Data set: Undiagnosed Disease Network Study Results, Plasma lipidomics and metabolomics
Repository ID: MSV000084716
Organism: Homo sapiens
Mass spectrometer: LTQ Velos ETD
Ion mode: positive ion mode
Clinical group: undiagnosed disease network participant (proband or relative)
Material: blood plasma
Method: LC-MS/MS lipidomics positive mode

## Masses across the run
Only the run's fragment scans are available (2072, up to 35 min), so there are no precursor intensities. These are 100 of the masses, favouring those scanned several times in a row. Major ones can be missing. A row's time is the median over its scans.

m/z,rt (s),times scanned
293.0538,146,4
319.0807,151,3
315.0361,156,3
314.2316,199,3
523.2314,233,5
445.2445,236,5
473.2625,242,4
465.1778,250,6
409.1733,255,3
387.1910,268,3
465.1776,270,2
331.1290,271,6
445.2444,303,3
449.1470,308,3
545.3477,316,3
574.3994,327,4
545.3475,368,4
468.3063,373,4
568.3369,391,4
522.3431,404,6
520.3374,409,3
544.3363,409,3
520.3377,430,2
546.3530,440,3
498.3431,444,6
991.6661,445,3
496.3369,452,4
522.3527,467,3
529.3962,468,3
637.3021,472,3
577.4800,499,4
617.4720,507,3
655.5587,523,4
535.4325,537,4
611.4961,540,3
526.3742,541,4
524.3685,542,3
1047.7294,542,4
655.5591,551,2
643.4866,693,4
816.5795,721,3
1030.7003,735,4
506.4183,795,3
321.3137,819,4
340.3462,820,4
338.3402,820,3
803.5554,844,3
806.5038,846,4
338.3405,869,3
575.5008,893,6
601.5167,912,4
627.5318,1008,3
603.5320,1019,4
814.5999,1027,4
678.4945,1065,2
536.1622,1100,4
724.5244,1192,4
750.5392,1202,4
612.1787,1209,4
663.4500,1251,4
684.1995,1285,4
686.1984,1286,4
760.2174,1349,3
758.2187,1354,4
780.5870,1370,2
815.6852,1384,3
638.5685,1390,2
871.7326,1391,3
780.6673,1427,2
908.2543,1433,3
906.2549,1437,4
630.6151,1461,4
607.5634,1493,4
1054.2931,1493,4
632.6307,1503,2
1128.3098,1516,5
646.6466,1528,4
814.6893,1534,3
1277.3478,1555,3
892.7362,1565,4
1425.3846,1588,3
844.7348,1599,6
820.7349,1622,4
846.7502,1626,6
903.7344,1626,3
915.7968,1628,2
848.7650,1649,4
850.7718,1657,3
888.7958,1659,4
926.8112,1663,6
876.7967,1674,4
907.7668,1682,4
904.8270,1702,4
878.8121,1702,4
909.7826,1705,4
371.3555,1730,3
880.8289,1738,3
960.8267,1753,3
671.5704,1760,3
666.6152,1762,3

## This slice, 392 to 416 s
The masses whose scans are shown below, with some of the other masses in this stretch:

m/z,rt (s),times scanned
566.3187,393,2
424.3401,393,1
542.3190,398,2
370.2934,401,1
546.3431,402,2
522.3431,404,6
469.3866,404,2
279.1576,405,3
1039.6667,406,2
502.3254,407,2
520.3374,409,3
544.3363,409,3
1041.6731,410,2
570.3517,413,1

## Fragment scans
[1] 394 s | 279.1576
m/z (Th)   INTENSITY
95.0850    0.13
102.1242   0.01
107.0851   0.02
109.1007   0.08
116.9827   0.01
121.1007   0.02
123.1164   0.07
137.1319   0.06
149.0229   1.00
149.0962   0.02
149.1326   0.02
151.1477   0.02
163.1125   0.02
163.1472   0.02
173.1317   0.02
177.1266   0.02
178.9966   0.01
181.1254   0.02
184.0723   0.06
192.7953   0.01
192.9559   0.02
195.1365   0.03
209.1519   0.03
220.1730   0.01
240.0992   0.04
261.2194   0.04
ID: C16H23O4+; most likely C16H22O4 as [M+H]+. No structure assigned. (p = 0.95).
Peaks:
  149.0229 = C8H5O3+
  137.1319 = C10H17+
  123.1164 = C9H15+
  109.1007 = C8H13+
  95.0850 = C7H11+

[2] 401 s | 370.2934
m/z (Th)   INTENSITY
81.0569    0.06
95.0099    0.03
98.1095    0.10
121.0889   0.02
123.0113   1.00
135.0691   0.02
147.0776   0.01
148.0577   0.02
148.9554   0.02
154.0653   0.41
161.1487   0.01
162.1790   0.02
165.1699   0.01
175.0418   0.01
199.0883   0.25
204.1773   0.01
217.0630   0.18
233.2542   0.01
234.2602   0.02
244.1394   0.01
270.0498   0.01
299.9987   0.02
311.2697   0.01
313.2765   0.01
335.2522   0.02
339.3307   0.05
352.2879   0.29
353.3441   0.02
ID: Ion formula probably C21H40NO4+.

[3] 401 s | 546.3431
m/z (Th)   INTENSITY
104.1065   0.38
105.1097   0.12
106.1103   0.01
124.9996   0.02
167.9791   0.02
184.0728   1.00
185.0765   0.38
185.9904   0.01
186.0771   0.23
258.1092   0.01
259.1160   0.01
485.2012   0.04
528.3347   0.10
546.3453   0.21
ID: Ion formula probably C28H51NO7P+. The selected precursor is its M+2 isotope peak. (p = 0.61)

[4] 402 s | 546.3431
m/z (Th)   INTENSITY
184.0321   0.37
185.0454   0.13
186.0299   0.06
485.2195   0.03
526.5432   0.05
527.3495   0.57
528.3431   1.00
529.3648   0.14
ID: Ion formula probably C28H51NO7P+. The selected precursor is its M+2 isotope peak.

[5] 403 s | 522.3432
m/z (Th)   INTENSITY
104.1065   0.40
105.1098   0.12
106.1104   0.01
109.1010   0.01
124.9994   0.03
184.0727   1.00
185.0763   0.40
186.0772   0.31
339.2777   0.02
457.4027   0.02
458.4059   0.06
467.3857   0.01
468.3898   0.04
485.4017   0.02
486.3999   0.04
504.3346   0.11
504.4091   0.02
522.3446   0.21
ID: Likely the lipid LPC 18:2 (C26H50NO7P, [M+H]+). The selected precursor is its M+2 isotope peak. (p = 0.76)

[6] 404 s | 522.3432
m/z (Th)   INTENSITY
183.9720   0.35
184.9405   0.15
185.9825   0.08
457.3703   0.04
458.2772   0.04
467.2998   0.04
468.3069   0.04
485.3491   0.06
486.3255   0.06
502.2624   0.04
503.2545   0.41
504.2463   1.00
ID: The ion is C26H51NO7P+. The selected precursor is its M+2 isotope peak.

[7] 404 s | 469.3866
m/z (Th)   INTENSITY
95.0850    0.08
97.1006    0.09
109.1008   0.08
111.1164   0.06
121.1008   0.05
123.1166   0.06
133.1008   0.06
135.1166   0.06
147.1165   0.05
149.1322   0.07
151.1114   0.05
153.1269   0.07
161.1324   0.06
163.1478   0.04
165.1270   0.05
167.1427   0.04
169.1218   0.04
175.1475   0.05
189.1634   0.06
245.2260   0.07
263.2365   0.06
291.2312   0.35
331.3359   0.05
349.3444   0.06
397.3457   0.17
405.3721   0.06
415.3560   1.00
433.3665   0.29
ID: C28H53O5+; most likely C28H52O5 as [M+H]+. No structure assigned. (p = 0.71).
Peaks:
  433.3665 = C28H49O3+ (2 H2O lost)
  415.3560 = C28H47O2+ (3 H2O lost)
  405.3721 = C27H49O2+ (CH2O2 + H2O lost)
  397.3457 = C28H45O+
  349.3444 = C24H45O+
  331.3359 = C24H43+
  263.2365 = C18H31O+
  245.2260 = C18H29+
  189.1634 = C14H21+
  175.1475 = C13H19+
  169.1218 = C10H17O2+
  167.1427 = C11H19O+
  165.1270 = C11H17O+
  163.1478 = C12H19+
  161.1324 = C12H17+
  153.1269 = C10H17O+
  151.1114 = C10H15O+
  149.1322 = C11H17+
  147.1165 = C11H15+
  135.1166 = C10H15+
  133.1008 = C10H13+
  123.1166 = C9H15+
  121.1008 = C9H13+
  111.1164 = C8H15+
  109.1008 = C8H13+
  97.1006 = C7H13+
  95.0850 = C7H11+

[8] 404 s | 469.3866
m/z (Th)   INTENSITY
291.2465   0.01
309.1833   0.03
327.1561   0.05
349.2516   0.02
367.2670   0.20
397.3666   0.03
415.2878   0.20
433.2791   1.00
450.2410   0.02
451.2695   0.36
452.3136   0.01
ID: Ion formula probably C28H53O5+. This scan alone may not settle the call. Some main peaks are unassigned, so the spectrum may be mixed.

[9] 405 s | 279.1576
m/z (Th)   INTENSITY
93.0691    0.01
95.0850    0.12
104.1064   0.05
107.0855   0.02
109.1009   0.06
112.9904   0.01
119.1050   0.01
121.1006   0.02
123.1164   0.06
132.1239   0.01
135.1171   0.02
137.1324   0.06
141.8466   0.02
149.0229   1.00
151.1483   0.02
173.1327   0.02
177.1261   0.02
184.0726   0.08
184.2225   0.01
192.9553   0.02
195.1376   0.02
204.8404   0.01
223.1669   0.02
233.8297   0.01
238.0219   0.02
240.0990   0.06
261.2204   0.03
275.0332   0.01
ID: C16H23O4+; most likely C16H22O4 as [M+H]+. No structure assigned. (p = 0.94). Class: Benzene and substituted derivatives.
Peaks:
  149.0229 = C8H5O3+
  137.1324 = C10H17+
  123.1164 = C9H15+
  109.1009 = C8H13+
  95.0850 = C7H11+

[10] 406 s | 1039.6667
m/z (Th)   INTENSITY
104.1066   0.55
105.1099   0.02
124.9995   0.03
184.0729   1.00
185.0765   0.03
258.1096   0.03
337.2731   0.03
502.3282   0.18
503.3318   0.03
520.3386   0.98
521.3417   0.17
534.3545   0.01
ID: Ion formula probably C52H101N2O14P2+. (p = 0.84). Class: Glycerophospholipids.
Peaks:
  184.0729 = C5H15NO4P+
  104.1066 = C5H14NO+

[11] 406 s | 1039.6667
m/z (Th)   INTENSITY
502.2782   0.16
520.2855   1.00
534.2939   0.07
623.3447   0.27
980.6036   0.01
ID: Ion formula probably C52H101N2O14P2+. This scan alone may not settle the call. Some main peaks are unassigned, so the spectrum may be mixed.

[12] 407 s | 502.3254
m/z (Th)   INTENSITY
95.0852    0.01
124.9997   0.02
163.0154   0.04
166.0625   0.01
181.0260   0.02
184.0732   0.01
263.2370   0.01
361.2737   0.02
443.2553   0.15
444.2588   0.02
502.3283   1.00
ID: Ion formula probably C26H49NO6P+. (p = 0.88).
Peaks:
  502.3283 = precursor
  443.2553 = C23H40O6P+ (C3H9N lost)
  361.2737 = C23H37O3+
  184.0732 = C5H15NO4P+
  181.0260 = C5H10O5P+
  163.0154 = C5H8O4P+
  124.9997 = C2H6O4P+

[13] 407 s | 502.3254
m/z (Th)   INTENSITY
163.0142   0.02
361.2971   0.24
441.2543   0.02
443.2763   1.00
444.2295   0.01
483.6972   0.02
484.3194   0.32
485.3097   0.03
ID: Formula candidates: C26H49NO6P+, score 0.15.

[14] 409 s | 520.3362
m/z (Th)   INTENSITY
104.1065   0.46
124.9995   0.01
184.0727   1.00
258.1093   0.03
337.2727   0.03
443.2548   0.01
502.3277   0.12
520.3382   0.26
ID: Level 3: LPC 18:2 | C26H50NO7P | [M+H]+. Double-bond position and branching are not determined.
Peaks:
  520.3382 = precursor
  502.3277 = C26H49NO6P+ (H2O lost)
  184.0727 = C5H15NO4P+
  104.1065 = C5H14NO+

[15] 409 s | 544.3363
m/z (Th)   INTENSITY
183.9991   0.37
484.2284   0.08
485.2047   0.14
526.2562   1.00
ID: The ion is C28H51NO7P+. This scan alone may not settle the call. Some main peaks are unassigned, so the spectrum may be mixed.

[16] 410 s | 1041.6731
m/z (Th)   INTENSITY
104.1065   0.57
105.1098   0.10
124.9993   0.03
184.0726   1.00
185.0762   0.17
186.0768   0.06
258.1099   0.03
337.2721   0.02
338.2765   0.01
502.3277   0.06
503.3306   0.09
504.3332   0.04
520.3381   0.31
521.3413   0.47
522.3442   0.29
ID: Ion formula probably C52H101N2O14P2+. The selected precursor is its M+2 isotope peak. (p = 0.81)

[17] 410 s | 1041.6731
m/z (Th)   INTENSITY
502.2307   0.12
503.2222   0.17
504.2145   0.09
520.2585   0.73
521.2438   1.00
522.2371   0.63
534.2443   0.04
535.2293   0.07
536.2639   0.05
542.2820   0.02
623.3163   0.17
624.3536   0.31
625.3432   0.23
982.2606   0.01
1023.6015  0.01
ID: Ion formula probably C52H101N2O14P2+. The selected precursor is its M+2 isotope peak.

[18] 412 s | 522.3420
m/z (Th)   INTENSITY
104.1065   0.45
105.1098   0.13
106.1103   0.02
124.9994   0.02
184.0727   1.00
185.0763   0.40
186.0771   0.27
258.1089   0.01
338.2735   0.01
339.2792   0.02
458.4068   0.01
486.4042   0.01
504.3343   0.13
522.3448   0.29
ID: Losses from the precursor: H2O to 504.3343. Low-mass fragments fit 104.1065 C5H14NO+. Possible markers: 104.1065 (choline).

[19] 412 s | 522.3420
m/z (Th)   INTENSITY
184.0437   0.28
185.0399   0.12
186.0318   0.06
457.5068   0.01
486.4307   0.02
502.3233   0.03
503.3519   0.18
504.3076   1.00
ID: A weak lead: LPC 18:2, C26H50NO7P, [M+H]+. The selected precursor is its M+2 isotope peak. (p = 0.61)

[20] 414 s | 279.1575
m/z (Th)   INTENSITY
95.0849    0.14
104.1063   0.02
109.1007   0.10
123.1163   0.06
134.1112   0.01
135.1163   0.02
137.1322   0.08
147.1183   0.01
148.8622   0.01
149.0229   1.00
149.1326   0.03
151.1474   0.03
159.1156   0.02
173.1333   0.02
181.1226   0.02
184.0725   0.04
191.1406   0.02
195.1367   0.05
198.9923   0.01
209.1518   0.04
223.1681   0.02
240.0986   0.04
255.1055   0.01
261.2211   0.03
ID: C16H23O4+; most likely C16H22O4 as [M+H]+. No structure assigned. (p = 0.95). Class: Benzene and substituted derivatives.
Peaks:
  195.1367 = C12H19O2+ (C4H4O2 lost)
  149.0229 = C8H5O3+
  137.1322 = C10H17+
  123.1163 = C9H15+
  109.1007 = C8H13+
  95.0849 = C7H11+

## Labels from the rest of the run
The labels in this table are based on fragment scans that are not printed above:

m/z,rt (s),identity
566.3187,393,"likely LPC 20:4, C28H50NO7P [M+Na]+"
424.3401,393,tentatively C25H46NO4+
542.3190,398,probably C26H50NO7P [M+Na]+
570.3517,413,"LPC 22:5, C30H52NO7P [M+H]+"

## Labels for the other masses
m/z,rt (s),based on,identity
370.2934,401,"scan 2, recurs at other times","tentatively C21H40NO4+ (perhaps background, or a peak's tail)"
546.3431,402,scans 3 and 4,perhaps an isotope peak of C28H51NO7P+
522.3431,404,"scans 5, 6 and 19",perhaps an isotope peak of C26H51NO7P+
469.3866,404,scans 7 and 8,probably C28H52O5 [M+H]+
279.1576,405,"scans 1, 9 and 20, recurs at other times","probably C16H22O4 [M+H]+ (perhaps background, or a peak's tail)"
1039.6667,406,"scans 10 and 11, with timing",probably [2M+H]+ of the molecule that gives 520.3374 (LPC 18:2)
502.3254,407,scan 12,tentatively C26H49NO6P+
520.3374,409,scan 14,"LPC 18:2, C26H50NO7P [M+H]+"
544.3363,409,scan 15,probably C28H51NO7P+ (the spectrum may be mixed)
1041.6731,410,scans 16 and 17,perhaps an isotope peak of C52H101N2O14P2+

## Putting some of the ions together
- At 409 s, 2 masses probably come from one molecule, LPC 18:2 (C26H50NO7P): 520.3374 [M+H]+ and 1039.6667 [2M+H]+.